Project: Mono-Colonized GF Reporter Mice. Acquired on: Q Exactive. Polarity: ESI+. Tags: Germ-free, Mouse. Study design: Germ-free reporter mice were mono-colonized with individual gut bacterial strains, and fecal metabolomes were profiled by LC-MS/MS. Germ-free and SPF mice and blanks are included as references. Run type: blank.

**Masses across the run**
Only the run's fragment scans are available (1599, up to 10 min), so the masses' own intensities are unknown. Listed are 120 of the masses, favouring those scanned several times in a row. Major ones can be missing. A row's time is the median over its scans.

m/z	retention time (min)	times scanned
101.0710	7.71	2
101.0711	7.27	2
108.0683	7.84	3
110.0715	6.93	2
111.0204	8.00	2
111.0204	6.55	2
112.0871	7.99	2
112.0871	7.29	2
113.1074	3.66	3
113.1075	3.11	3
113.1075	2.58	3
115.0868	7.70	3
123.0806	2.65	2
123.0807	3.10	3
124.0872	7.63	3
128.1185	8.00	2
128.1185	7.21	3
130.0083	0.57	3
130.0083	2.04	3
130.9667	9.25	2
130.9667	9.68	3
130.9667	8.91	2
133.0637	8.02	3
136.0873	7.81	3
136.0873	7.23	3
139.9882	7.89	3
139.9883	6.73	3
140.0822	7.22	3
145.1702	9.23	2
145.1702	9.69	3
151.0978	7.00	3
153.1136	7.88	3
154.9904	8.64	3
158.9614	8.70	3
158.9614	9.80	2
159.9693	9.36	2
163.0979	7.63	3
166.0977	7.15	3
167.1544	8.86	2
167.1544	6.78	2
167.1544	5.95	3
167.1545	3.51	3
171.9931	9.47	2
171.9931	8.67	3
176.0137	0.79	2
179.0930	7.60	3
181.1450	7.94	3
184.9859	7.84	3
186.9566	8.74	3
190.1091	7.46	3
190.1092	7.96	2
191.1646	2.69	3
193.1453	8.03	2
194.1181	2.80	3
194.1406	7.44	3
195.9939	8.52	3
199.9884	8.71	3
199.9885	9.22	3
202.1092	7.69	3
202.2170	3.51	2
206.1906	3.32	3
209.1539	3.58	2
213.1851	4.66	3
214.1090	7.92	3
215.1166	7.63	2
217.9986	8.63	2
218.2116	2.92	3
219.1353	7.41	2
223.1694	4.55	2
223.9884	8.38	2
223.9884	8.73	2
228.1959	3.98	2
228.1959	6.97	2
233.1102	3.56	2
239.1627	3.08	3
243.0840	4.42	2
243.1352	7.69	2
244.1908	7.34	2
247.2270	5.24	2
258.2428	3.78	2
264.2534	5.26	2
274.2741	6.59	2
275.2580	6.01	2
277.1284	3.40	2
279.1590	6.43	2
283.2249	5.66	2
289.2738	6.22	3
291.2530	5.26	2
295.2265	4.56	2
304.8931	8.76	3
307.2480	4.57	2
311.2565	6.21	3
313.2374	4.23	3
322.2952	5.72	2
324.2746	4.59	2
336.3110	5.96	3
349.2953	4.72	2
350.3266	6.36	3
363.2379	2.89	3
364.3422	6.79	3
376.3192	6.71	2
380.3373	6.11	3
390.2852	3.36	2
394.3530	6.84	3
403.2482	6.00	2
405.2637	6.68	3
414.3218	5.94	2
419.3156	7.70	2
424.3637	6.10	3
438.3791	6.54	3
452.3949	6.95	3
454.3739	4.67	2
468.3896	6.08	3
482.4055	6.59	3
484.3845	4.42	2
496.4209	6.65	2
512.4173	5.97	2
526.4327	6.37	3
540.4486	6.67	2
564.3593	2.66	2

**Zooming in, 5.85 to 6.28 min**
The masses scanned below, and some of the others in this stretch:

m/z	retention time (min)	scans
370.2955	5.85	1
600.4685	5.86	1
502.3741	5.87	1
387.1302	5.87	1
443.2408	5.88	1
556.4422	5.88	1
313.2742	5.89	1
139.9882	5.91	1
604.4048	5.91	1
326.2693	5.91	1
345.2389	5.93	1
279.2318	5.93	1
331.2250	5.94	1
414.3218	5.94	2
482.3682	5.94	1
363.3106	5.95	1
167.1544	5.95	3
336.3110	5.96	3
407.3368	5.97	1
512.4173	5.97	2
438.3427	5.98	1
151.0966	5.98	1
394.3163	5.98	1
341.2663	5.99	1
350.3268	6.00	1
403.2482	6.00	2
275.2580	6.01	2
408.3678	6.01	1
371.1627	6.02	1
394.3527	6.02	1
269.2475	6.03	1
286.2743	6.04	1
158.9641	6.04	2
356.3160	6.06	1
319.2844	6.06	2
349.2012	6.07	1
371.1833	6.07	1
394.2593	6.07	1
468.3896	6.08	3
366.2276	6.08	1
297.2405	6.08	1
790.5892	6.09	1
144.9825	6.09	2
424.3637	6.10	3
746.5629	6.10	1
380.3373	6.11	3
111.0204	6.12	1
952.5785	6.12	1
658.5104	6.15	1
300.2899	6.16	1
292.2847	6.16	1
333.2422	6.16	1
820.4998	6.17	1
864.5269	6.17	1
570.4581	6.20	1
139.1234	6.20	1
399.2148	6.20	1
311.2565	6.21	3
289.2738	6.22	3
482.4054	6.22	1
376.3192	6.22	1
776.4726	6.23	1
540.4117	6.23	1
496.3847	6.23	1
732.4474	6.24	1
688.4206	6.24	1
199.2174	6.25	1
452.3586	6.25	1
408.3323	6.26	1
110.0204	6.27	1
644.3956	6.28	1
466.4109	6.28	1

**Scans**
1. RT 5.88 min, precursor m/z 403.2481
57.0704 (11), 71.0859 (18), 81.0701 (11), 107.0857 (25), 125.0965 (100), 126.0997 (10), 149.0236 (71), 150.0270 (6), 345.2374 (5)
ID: Ion C24H35O5+, likely [M+H]+ of C24H34O5; structure open. Likely class: Benzene and substituted derivatives.
Annotated peaks:
57.0704 C4H9+
71.0859 C5H11+
81.0701 C6H9+
107.0857 C8H11+
125.0965 C8H13O+
149.0236 C8H5O3+

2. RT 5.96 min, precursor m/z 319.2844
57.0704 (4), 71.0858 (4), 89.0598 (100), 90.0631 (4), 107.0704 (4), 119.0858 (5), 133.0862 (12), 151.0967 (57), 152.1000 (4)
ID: [M+H]+ of Triethylene Glycol Monododecyl Ether (C18H38O4); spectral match. CCCCCCCCCCCCOCCOCCOCCO Branching and double-bond position are not determined by this spectrum.
Annotated peaks:
57.0704 C4H9+
71.0858 C5H11+
107.0704 C4H11O3+
151.0967 C6H15O4+

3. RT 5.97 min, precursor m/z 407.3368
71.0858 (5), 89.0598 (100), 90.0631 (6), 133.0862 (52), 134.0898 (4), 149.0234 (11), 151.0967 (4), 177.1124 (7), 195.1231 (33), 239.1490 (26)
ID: [M+H]+ of C22H46O6. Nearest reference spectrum Laureth-5, C(CCCCCCC)CCCCOCCOCCOCCOCCOCCO; the fit is partial, so an isomer is as likely. Chain isomers are possible. Belongs to Organic oxygen compounds > Organooxygen compounds.
Annotated peaks:
71.0858 C5H11+
151.0967 C6H15O4+
195.1231 C8H19O5+
239.1490 C10H23O6+

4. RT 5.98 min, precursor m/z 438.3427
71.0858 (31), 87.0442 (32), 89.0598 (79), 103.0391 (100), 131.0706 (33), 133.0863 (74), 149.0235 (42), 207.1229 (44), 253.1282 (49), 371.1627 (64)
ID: Tentative composition C22H48NO7+.
Annotated peaks:
71.0858 C5H11+
87.0442 C4H7O2+
89.0598 C4H9O2+
103.0391 C4H7O3+
131.0706 C6H11O3+
133.0863 C6H13O3+
207.1229 C9H19O5+
253.1282 C10H21O7+
Possible structures for C22H44O7 [M+NH4]+ (probability):
3,6,9,12,15-Pentaoxaheptacosanoicacid, CCCCCCCCCCCCOCCOCCOCCOCCOCC(=O)O (0.17)
CCCCCCCCCCCCOC(=O)COCCOCCOCCOCCO (in silico) (0.07)
not listed (0.76)

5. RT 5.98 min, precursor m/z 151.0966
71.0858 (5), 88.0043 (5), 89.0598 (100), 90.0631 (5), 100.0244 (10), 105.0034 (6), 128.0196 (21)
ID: Composition C6H15O4+; not identified further. Likely class: Organooxygen compounds. May be an in-source fragment.
Annotated peaks:
71.0858 C5H11+ (loss of CH4O4)
89.0598 C4H9O2+ (loss of C2H6O2)

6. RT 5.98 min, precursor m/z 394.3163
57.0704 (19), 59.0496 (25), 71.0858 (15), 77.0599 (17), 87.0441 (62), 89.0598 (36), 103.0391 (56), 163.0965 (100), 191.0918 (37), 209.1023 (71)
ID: Ion C20H44NO6+, likely [M+NH4]+ of C20H40O6; structure open.
Annotated peaks:
57.0704 C4H9+
59.0496 C3H7O+
71.0858 C5H11+
77.0599 C3H9O2+
87.0441 C4H7O2+
89.0598 C4H9O2+
103.0391 C4H7O3+
163.0965 C7H15O4+
191.0918 C8H15O5+
209.1023 C8H17O6+
Possible structures for C20H40O6 [M+NH4]+ (probability):
CCCCCCCCCCCCOC(=O)COCCOCCOCCO (in silico) (0.10)
2-[2-[2-(2-dodecoxyethoxy)ethoxy]ethoxy]acetic acid, CCCCCCCCCCCCOCCOCCOCCOCC(=O)O (0.04)
not listed (0.86)

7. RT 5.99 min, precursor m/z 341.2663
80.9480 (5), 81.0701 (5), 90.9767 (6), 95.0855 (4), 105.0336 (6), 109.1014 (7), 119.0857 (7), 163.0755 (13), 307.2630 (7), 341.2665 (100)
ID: Appears at about the same time as scan 2, and the two masses fit one molecule, C18H38O4, as [M+H]+ there and [M+Na]+ here. That would make the ion C18H38NaO4+.
Annotated peaks:
81.0701 C6H9+
95.0855 C7H11+
109.1014 C8H13+
119.0857 C9H11+
341.2665 C18H38NaO4+ (precursor)

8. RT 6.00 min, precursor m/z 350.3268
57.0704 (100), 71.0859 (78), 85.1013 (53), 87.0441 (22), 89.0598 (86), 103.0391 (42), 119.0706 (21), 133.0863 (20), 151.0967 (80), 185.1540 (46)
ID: Tentatively 2-[2-(2-tridecoxyethoxy)ethoxy]ethanol, CCCCCCCCCCCCCOCCOCCOCCO or a related isomer (C19H40O4, [M+NH4]+). Likely class: Organooxygen compounds.
Annotated peaks:
57.0704 C4H9+
71.0859 C5H11+
85.1013 C6H13+
87.0441 C4H7O2+
103.0391 C4H7O3+
119.0706 C5H11O3+
151.0967 C6H15O4+
185.1540 C11H21O2+

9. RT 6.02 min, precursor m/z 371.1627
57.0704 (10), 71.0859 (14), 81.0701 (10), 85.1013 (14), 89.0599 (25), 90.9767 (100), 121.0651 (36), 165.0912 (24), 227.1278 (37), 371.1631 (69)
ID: By mass alone: 165.0912 C10H13O2+, 121.0651 C8H9O+, 89.0599 C4H9O2+, 85.1013 C6H13+, 81.0701 C6H9+, 71.0859 C5H11+, 57.0704 C4H9+. Often a marker: 89.0599 (polyethylene glycol unit); isomers are possible. Formula: undetermined. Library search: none.

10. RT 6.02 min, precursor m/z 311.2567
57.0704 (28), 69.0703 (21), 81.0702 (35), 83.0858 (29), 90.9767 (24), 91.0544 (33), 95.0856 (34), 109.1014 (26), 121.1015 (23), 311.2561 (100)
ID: Tentative composition C17H36NaO3+. This ion alone may not settle the call.
Annotated peaks:
57.0704 C4H9+
69.0703 C5H9+
81.0702 C6H9+
83.0858 C6H11+
95.0856 C7H11+
109.1014 C8H13+
121.1015 C9H13+
311.2561 C17H36NaO3+ (precursor)

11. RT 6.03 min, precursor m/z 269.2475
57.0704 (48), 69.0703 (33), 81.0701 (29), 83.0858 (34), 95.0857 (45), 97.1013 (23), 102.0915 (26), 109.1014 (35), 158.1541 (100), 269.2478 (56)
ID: Composition C17H33O2+; not identified further.
Annotated peaks:
57.0704 C4H9+
69.0703 C5H9+
81.0701 C6H9+
83.0858 C6H11+
95.0857 C7H11+
97.1013 C7H13+
109.1014 C8H13+
269.2478 C17H33O2+ (precursor)

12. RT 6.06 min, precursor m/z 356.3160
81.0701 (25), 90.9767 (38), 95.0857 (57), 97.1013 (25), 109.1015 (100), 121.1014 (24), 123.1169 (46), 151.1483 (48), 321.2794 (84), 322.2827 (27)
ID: Ion C21H42NO3+, likely [M+NH4]+ of C21H38O3; structure open.
Annotated peaks:
81.0701 C6H9+
95.0857 C7H11+
97.1013 C7H13+
109.1015 C8H13+
121.1014 C9H13+
123.1169 C9H15+
151.1483 C11H19+
321.2794 C21H37O2+ (loss of H2O + NH3)

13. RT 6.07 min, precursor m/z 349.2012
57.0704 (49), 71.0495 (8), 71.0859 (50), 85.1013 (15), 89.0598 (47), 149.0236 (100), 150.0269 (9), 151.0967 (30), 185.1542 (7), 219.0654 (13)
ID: Ion C20H29O5+, likely [M+H]+ of C20H28O5; structure open. Likely class: Benzene and substituted derivatives.
Annotated peaks:
57.0704 C4H9+
71.0495 C4H7O+
71.0859 C5H11+
85.1013 C6H13+
149.0236 C8H5O3+
151.0967 C6H15O4+
185.1542 C11H21O2+
219.0654 C12H11O4+

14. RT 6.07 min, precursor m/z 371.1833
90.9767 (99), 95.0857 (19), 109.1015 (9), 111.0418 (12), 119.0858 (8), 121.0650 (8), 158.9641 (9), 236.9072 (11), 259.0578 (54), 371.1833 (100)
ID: Comes out with scan 13, and the two masses fit one molecule, C20H28O5, as [M+H]+ there and [M+Na]+ here. That would make the ion C20H28NaO5+.

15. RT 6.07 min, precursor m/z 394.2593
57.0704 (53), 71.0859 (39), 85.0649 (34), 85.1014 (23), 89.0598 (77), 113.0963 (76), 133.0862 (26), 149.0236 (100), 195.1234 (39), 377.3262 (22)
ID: Ion C22H36NO5+, likely [M+NH4]+ of C22H32O5; structure open.
Annotated peaks:
57.0704 C4H9+
71.0859 C5H11+
85.0649 C5H9O+
85.1014 C6H13+
113.0963 C7H13O+
149.0236 C8H5O3+
195.1234 C8H19O5+

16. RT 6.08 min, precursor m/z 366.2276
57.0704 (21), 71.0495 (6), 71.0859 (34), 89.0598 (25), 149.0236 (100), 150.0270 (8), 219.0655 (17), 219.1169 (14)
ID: Appears at about the same time as scan 13, and the two masses fit one molecule, C20H28O5, as [M+H]+ there and [M+NH4]+ here. The ion is then C20H32NO5+.
Annotated peaks:
57.0704 C4H9+
71.0495 C4H7O+
71.0859 C5H11+
149.0236 C8H5O3+
219.1169 C17H15+

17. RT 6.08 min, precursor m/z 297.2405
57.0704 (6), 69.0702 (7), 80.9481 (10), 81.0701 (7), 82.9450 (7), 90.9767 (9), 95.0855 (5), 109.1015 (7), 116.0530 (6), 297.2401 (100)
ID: Ion C16H34NaO3+, likely [M+Na]+ of C16H34O3; structure open. Likely class: Organooxygen compounds. This ion alone may not settle the call.
Annotated peaks:
57.0704 C4H9+
69.0702 C5H9+
81.0701 C6H9+
95.0855 C7H11+
109.1015 C8H13+
297.2401 C16H34NaO3+ (precursor)

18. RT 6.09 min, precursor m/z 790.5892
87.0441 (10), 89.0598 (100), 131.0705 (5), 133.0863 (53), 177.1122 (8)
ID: Tentative composition C39H84NO14+.
Annotated peaks:
87.0441 C4H7O2+
89.0598 C4H9O2+
131.0705 C6H11O3+
133.0863 C6H13O3+
177.1122 C8H17O4+
Possible structures for C39H80O14 [M+NH4]+ (probability):
CCCCCCCCCCCCCOCCOCCOCCOCCOCCOCCOCCOCCOCCOCCOCCOCCOCCO (0.47)
not listed (0.53)

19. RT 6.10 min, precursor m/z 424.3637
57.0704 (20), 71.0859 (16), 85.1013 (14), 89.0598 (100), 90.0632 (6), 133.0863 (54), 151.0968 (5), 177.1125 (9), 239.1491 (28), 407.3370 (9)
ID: Tentatively Laureth-5, CCCCCCCCCCCCOCCOCCOCCOCCOCCO or a related isomer (C22H46O6, [M+NH4]+). Likely class: Organooxygen compounds.
Annotated peaks:
57.0704 C4H9+
71.0859 C5H11+
85.1013 C6H13+
151.0968 C6H15O4+
239.1491 C10H23O6+
407.3370 C22H47O6+ (loss of NH3)

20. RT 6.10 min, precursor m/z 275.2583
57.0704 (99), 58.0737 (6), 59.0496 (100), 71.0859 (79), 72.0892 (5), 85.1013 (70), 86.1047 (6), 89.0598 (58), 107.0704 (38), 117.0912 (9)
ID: Comes out with scan 17, and together they fit one molecule, C16H34O3, as [M+Na]+ there and [M+H]+ here. The ion is then C16H35O3+.
Annotated peaks:
57.0704 C4H9+
59.0496 C3H7O+
71.0859 C5H11+
85.1013 C6H13+
107.0704 C4H11O3+
117.0912 C6H13O2+

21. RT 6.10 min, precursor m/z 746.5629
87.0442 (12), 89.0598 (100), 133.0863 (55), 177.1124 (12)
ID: Ion C37H80NO13+, likely [M+NH4]+ of C37H76O13; structure open. Likely class: Organooxygen compounds.
Annotated peaks:
87.0442 C4H7O2+
89.0598 C4H9O2+
133.0863 C6H13O3+
177.1124 C8H17O4+
Possible structures for C37H76O13 [M+NH4]+ (probability):
CCCCCCCCCCCCCOCCOCCOCCOCCOCCOCCOCCOCCOCCOCCOCCOCCO (0.46)
CC(C)CCCCCCCCCCOCCOCCOCCOCCOCCOCCOCCOCCOCCOCCOCCOCCO (0.04)
not listed (0.50)

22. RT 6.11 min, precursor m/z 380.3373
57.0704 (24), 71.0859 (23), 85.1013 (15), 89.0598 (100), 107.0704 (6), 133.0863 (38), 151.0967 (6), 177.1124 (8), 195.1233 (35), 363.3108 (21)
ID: [M+NH4]+ of C20H42O5; probably 3,6,9,12-Tetraoxatetracosan-1-ol, CCCCCCCCCCCCOCCOCCOCCOCCO or a near isomer. Likely class: Organooxygen compounds.
Annotated peaks:
57.0704 C4H9+
71.0859 C5H11+
85.1013 C6H13+
107.0704 C4H11O3+
151.0967 C6H15O4+
195.1233 C8H19O5+
363.3108 C20H43O5+ (loss of NH3)

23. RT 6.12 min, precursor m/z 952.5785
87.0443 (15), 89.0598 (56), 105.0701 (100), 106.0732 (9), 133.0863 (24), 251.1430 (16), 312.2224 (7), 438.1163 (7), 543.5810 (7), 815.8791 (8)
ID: By mass alone: 133.0863 C6H13O3+, 105.0701 C8H9+, 89.0598 C4H9O2+, 87.0443 C4H7O2+. Often a marker: 133.0863 (polyethylene glycol unit), 89.0598 (polyethylene glycol unit); isomers are possible. Formula: undetermined. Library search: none.

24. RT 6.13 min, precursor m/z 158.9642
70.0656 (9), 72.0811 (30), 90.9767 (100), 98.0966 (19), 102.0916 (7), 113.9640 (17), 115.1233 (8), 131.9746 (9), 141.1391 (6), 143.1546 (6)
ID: Formula: undetermined. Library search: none.

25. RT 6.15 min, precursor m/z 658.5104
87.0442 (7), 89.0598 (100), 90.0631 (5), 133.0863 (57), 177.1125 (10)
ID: Ion C33H72NO11+, likely [M+NH4]+ of C33H68O11; structure open. Likely class: Organooxygen compounds.
Annotated peaks:
87.0442 C4H7O2+
89.0598 C4H9O2+
133.0863 C6H13O3+
177.1125 C8H17O4+
Possible structures for C33H68O11 [M+NH4]+ (probability):
C13-Alcohol-10-ethoxylate, CCCCCCCCCCCCCOCCOCCOCCOCCOCCOCCOCCOCCOCCOCCO (0.23)
CCCCCCCCCCCC(C)OCCOCCOCCOCCOCCOCCOCCOCCOCCOCCO (0.20)
CC(C)CCCCCCCCCCOCCOCCOCCOCCOCCOCCOCCOCCOCCOCCO (0.05)
not listed (0.52)

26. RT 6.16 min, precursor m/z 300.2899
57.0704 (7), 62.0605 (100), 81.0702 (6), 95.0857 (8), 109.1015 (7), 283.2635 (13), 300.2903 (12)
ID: Putatively Palmitoylethanolamide (C18H37NO2, [M+H]+): CCCCCCCCCCCCCCCC(=O)NCCO The spectrum does not place double bonds or branches. Class: Organic acids and derivatives > Carboximidic acids and derivatives.
Annotated peaks:
57.0704 C4H9+
62.0605 C2H8NO+
81.0702 C6H9+
95.0857 C7H11+
109.1015 C8H13+
283.2635 C18H35O2+ (loss of NH3)
300.2903 C18H38NO2+ (precursor)

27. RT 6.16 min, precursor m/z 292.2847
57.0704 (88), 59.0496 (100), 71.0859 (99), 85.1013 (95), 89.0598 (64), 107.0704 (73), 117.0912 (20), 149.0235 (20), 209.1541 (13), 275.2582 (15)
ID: Appears at about the same time as scan 17, and together they fit one molecule, C16H34O3, as [M+Na]+ there and [M+NH4]+ here. That would make the ion C16H38NO3+.
Annotated peaks:
57.0704 C4H9+
59.0496 C3H7O+
71.0859 C5H11+
85.1013 C6H13+
107.0704 C4H11O3+
117.0912 C6H13O2+
275.2582 C16H35O3+ (loss of NH3)

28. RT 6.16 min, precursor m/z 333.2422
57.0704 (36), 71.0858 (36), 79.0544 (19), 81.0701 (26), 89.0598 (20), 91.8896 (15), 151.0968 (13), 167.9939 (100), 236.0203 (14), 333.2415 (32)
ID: Tentative composition C21H33O3+.
Annotated peaks:
57.0704 C4H9+
71.0858 C5H11+
79.0544 C6H7+
81.0701 C6H9+
333.2415 C21H33O3+ (precursor)

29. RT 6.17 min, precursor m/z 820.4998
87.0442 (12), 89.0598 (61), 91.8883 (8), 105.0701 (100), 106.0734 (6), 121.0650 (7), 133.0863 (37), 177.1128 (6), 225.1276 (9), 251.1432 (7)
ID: By mass alone: 133.0863 C6H13O3+, 121.0650 C8H9O+, 105.0701 C8H9+, 89.0598 C4H9O2+, 87.0442 C4H7O2+. Often a marker: 133.0863 (polyethylene glycol unit), 89.0598 (polyethylene glycol unit); isomers are possible. Formula: undetermined. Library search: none.

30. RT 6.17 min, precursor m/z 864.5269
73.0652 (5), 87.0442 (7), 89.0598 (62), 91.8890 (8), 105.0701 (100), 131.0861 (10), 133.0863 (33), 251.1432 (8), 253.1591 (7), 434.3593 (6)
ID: By mass alone: 133.0863 C6H13O3+, 131.0861 C10H11+, 105.0701 C8H9+, 89.0598 C4H9O2+, 87.0442 C4H7O2+, 73.0652 C4H9O+. Often a marker: 133.0863 (polyethylene glycol unit), 89.0598 (polyethylene glycol unit); isomers are possible. Formula: undetermined. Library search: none.

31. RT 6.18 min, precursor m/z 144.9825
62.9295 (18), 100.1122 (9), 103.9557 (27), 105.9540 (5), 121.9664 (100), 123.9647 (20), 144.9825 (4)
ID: Reads as inorganic or metal-containing ion.

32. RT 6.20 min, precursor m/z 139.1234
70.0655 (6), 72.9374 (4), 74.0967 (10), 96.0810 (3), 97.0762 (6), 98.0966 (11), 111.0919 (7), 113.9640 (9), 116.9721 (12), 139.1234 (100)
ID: Tentative composition C8H15N2+. This spectrum alone may not be enough to confirm it.
Annotated peaks:
70.0655 C4H8N+ (loss of C4H7N)
74.0967 C4H12N+ (loss of C4H3N)
96.0810 C6H10N+ (loss of C2H5N)
97.0762 C5H9N2+ (loss of C3H6)
98.0966 C6H12N+ (loss of C2H3N)
111.0919 C6H11N2+ (loss of C2H4)
139.1234 C8H15N2+ (precursor)

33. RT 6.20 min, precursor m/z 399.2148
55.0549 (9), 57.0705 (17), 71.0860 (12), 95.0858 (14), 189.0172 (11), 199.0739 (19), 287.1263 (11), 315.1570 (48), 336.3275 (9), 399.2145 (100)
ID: Tentative composition C22H32NaO5+.
Annotated peaks:
55.0549 C4H7+
57.0705 C4H9+
71.0860 C5H11+
95.0858 C7H11+
199.0739 C11H12NaO2+
287.1263 C15H20NaO4+
315.1570 C17H24NaO4+ (loss of C5H8O)
399.2145 C22H32NaO5+ (precursor)

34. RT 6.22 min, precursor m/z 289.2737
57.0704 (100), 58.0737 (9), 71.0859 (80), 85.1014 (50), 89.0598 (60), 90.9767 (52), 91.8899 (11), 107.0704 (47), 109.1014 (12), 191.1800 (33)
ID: Ion C17H37O3+, likely [M+H]+ of C17H36O3; structure open. Likely class: Organooxygen compounds.
Annotated peaks:
57.0704 C4H9+
71.0859 C5H11+
85.1014 C6H13+
107.0704 C4H11O3+
109.1014 C8H13+
191.1800 C14H23+
Possible structures for C17H36O3 [M+H]+ (probability):
2-(2-tridecoxyethoxy)ethanol, CCCCCCCCCCCCCOCCOCCO (0.27)
not listed (0.73)

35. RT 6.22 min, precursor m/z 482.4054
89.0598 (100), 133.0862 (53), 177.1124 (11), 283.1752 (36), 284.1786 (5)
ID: Ion C25H56NO7+, likely [M+NH4]+ of C25H52O7; structure open. Likely class: Organooxygen compounds.
Annotated peaks:
283.1752 C12H27O7+
Possible structures for C25H52O7 [M+NH4]+ (probability):
CCCCCCCCCCCCCOCCOCCOCCOCCOCCOCCO (0.27)
CCCCCCCCCCCC(C)OCCOCCOCCOCCOCCOCCO (in silico) (0.08)
not listed (0.65)

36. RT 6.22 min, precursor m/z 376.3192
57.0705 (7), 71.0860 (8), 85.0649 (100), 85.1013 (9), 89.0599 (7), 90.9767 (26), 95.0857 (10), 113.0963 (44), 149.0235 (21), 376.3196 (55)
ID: Tentative composition C22H43NNaO2+. This ion alone may not settle the call.
Annotated peaks:
57.0705 C4H9+
71.0860 C5H11+
85.0649 C5H9O+
85.1013 C6H13+
95.0857 C7H11+
113.0963 C7H13O+
376.3196 C22H43NNaO2+ (precursor)

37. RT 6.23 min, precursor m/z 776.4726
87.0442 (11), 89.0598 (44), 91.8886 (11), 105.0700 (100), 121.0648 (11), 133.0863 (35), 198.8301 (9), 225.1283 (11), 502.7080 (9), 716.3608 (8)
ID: By mass alone: 133.0863 C6H13O3+, 121.0648 C8H9O+, 105.0700 C8H9+, 89.0598 C4H9O2+, 87.0442 C4H7O2+. Often a marker: 133.0863 (polyethylene glycol unit), 89.0598 (polyethylene glycol unit); isomers are possible. Formula: undetermined. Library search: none.

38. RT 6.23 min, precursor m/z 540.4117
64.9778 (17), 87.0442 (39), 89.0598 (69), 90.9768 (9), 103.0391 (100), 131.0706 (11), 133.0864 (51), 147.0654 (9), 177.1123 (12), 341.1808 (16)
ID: Ion C27H58NO9+, likely [M+NH4]+ of C27H54O9; structure open. Likely class: Carboxylic acids and derivatives.
Annotated peaks:
87.0442 C4H7O2+
89.0598 C4H9O2+
103.0391 C4H7O3+
131.0706 C6H11O3+
133.0864 C6H13O3+
147.0654 C6H11O4+
177.1123 C8H17O4+
341.1808 C14H29O9+
Possible structures for C27H54O9 [M+NH4]+ (probability):
CCCCCCCCCCCCCOCCOCCOCCOCCOCCOCCOCC(=O)O (0.13)
not listed (0.87)

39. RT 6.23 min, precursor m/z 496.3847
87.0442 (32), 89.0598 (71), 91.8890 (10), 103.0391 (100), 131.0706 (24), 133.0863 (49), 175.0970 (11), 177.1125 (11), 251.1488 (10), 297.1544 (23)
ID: Ion C25H54NO8+, likely [M+NH4]+ of C25H50O8; structure open. Likely class: Carboxylic acids and derivatives.
Annotated peaks:
87.0442 C4H7O2+
89.0598 C4H9O2+
103.0391 C4H7O3+
131.0706 C6H11O3+
133.0863 C6H13O3+
175.0970 C8H15O4+
177.1125 C8H17O4+
251.1488 C11H23O6+
297.1544 C12H25O8+
Possible structures for C25H50O8 [M+NH4]+ (probability):
CCCCCCCCCCCCCOCCOCCOCCOCCOCCOCC(=O)O (0.07)
CCCCCCCCCCCCCOC(=O)COCCOCCOCCOCCOCCO (in silico) (0.03)
not listed (0.90)

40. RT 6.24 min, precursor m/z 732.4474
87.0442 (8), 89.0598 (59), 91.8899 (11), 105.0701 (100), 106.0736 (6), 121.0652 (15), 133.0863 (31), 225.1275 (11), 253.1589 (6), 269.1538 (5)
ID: By mass alone: 133.0863 C6H13O3+, 121.0652 C8H9O+, 105.0701 C8H9+, 89.0598 C4H9O2+, 87.0442 C4H7O2+. Often a marker: 133.0863 (polyethylene glycol unit), 89.0598 (polyethylene glycol unit); isomers are possible. Formula: undetermined. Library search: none.

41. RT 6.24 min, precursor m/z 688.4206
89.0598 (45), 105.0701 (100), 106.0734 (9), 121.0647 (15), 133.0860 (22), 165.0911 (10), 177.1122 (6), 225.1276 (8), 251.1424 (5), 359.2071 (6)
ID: By mass alone: 133.0860 C6H13O3+, 121.0647 C8H9O+, 105.0701 C8H9+, 89.0598 C4H9O2+. Often a marker: 133.0860 (polyethylene glycol unit), 89.0598 (polyethylene glycol unit); isomers are possible. Formula: undetermined. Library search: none.

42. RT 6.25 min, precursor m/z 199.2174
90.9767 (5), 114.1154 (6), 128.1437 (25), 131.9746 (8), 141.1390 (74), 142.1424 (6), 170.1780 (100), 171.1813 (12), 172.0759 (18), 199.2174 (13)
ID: By mass alone: 141.1390 C8H17N2+, 128.1437 C8H18N+. Candidate ion formulas, none certain: C12H27N2+ 0.38. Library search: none.

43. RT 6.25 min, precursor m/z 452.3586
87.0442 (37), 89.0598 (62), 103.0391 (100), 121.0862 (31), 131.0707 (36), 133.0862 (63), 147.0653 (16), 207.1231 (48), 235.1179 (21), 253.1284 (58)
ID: Ion C23H50NO7+, likely [M+NH4]+ of C23H46O7; structure open. Likely class: Carboxylic acids and derivatives.
Annotated peaks:
87.0442 C4H7O2+
89.0598 C4H9O2+
103.0391 C4H7O3+
121.0862 C5H13O3+
131.0707 C6H11O3+
133.0862 C6H13O3+
147.0653 C6H11O4+
207.1231 C9H19O5+
235.1179 C10H19O6+
253.1284 C10H21O7+

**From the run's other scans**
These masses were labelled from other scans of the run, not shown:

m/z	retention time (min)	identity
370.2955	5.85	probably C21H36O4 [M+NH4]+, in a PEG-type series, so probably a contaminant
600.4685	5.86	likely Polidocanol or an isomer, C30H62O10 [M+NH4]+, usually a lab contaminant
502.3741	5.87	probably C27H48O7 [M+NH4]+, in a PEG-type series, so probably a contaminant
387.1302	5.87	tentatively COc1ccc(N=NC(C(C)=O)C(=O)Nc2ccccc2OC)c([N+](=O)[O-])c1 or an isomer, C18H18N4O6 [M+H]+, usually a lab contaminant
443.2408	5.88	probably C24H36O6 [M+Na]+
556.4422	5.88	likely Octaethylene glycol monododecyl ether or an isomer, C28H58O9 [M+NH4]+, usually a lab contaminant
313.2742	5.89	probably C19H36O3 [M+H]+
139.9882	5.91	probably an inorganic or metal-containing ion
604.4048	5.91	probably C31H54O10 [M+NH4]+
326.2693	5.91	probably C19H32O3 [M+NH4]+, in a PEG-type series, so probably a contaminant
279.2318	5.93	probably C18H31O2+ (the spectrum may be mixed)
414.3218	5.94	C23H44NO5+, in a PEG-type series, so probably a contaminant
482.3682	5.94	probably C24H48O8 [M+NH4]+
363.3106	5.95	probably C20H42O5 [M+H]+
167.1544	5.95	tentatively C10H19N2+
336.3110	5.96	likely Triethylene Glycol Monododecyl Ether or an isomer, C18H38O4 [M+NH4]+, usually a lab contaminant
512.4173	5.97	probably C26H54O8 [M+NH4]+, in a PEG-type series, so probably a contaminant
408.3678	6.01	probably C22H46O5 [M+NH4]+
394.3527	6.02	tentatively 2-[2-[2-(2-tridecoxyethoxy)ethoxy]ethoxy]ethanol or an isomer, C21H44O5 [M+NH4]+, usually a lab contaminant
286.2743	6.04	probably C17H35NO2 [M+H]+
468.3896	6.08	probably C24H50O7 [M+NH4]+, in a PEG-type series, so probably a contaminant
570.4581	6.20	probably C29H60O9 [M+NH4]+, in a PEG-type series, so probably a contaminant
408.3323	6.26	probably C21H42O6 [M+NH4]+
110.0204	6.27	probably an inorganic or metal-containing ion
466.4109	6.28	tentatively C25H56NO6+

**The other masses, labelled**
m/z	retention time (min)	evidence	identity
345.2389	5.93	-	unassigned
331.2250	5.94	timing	probably [M+Na]+ of the molecule that gives 326.2693 (C19H32O3), in a PEG-type series, so probably a contaminant
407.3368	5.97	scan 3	tentatively Laureth-5 or an isomer, C22H46O6 [M+H]+, usually a lab contaminant
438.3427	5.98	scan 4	tentatively C22H48NO7+
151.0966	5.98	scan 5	C6H15O4+
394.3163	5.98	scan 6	probably C20H40O6 [M+NH4]+
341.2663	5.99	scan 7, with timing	probably [M+Na]+ of the molecule that gives 319.2844 (putatively Triethylene Glycol Monododecyl Ether or an isomer), usually a lab contaminant
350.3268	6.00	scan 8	tentatively 2-[2-(2-tridecoxyethoxy)ethoxy]ethanol or an isomer, C19H40O4 [M+NH4]+, usually a lab contaminant
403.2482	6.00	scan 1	probably C24H34O5 [M+H]+
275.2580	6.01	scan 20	C16H35O3+
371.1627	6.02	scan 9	unassigned
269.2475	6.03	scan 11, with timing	probably [M+H-NH3]+ of the molecule that gives 286.2743 (C17H35NO2)
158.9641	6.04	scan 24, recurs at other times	unassigned (perhaps background, or a peak's tail)
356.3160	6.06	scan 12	probably C21H38O3 [M+NH4]+
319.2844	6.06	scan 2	putatively Triethylene Glycol Monododecyl Ether or an isomer, C18H38O4 [M+H]+, usually a lab contaminant
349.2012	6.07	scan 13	probably C20H28O5 [M+H]+
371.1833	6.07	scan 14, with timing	probably [M+Na]+ of the molecule that gives 349.2012 (C20H28O5)
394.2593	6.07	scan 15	probably C22H32O5 [M+NH4]+
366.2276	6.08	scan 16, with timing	probably [M+NH4]+ of the molecule that gives 349.2012 (C20H28O5)
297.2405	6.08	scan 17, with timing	probably [M+Na]+ of the molecule that gives 292.2847 (C16H34O3), in a PEG-type series, so probably a contaminant
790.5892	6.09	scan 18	tentatively C39H84NO14+
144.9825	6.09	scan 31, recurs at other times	probably an inorganic or metal-containing ion (perhaps background, or a peak's tail)
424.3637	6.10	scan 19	tentatively Laureth-5 or an isomer, C22H46O6 [M+NH4]+, usually a lab contaminant
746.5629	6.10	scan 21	probably C37H76O13 [M+NH4]+
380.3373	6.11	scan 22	likely 3,6,9,12-Tetraoxatetracosan-1-ol or an isomer, C20H42O5 [M+NH4]+, usually a lab contaminant
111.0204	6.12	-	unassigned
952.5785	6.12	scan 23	unassigned
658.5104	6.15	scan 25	probably C33H68O11 [M+NH4]+
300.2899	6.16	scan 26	putatively Palmitoylethanolamide or an isomer, C18H37NO2 [M+H]+
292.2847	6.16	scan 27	probably C16H34O3 [M+NH4]+, in a PEG-type series, so probably a contaminant
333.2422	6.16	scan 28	tentatively C21H33O3+
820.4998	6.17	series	probably an ethoxylated polymer, in a series 44.026 Da apart in neutral mass
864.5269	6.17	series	probably an ethoxylated polymer, in a series 44.026 Da apart in neutral mass
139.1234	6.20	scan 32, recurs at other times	tentatively C8H15N2+ (perhaps background, or a peak's tail)
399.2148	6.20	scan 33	tentatively C22H32NaO5+
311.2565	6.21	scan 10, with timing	probably [M+Na]+ of the molecule that gives 289.2738 (C17H36O3)
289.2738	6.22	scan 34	probably C17H36O3 [M+H]+
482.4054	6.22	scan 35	probably C25H52O7 [M+NH4]+, in a PEG-type series, so probably a contaminant
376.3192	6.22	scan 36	tentatively C22H43NNaO2+
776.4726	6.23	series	probably an ethoxylated polymer, in a series 44.026 Da apart in neutral mass
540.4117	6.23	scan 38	probably C27H54O9 [M+NH4]+
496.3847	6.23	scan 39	probably C25H50O8 [M+NH4]+
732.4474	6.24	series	probably an ethoxylated polymer, in a series 44.026 Da apart in neutral mass
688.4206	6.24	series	probably an ethoxylated polymer, in a series 44.026 Da apart in neutral mass
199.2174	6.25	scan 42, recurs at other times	unassigned (perhaps background, or a peak's tail)
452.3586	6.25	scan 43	probably C23H46O7 [M+NH4]+
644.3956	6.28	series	probably an ethoxylated polymer, in a series 44.026 Da apart in neutral mass

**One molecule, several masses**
- At 5.91 min, 2 masses probably come from one molecule, C19H32O3, in a PEG-type series, so probably a contaminant: 326.2693 [M+NH4]+ and 331.2250 [M+Na]+.
- At 6.04 min, 2 masses probably come from one molecule, C17H35NO2: 286.2743 [M+H]+ and 269.2475 [M+H-NH3]+.
- At 6.06 min, 2 masses probably come from one molecule, putatively Triethylene Glycol Monododecyl Ether or an isomer (C18H38O4), usually a lab contaminant: 319.2844 [M+H]+ and 341.2663 [M+Na]+.
- At 6.07 min, 3 masses probably come from one molecule, C20H28O5: 349.2012 [M+H]+, 371.1833 [M+Na]+ and 366.2276 [M+NH4]+.
- At 6.16 min, 2 masses probably come from one molecule, C16H34O3, in a PEG-type series, so probably a contaminant: 292.2847 [M+NH4]+ and 297.2405 [M+Na]+.
- At 6.22 min, 2 masses probably come from one molecule, C17H36O3: 289.2738 [M+H]+ and 311.2565 [M+Na]+.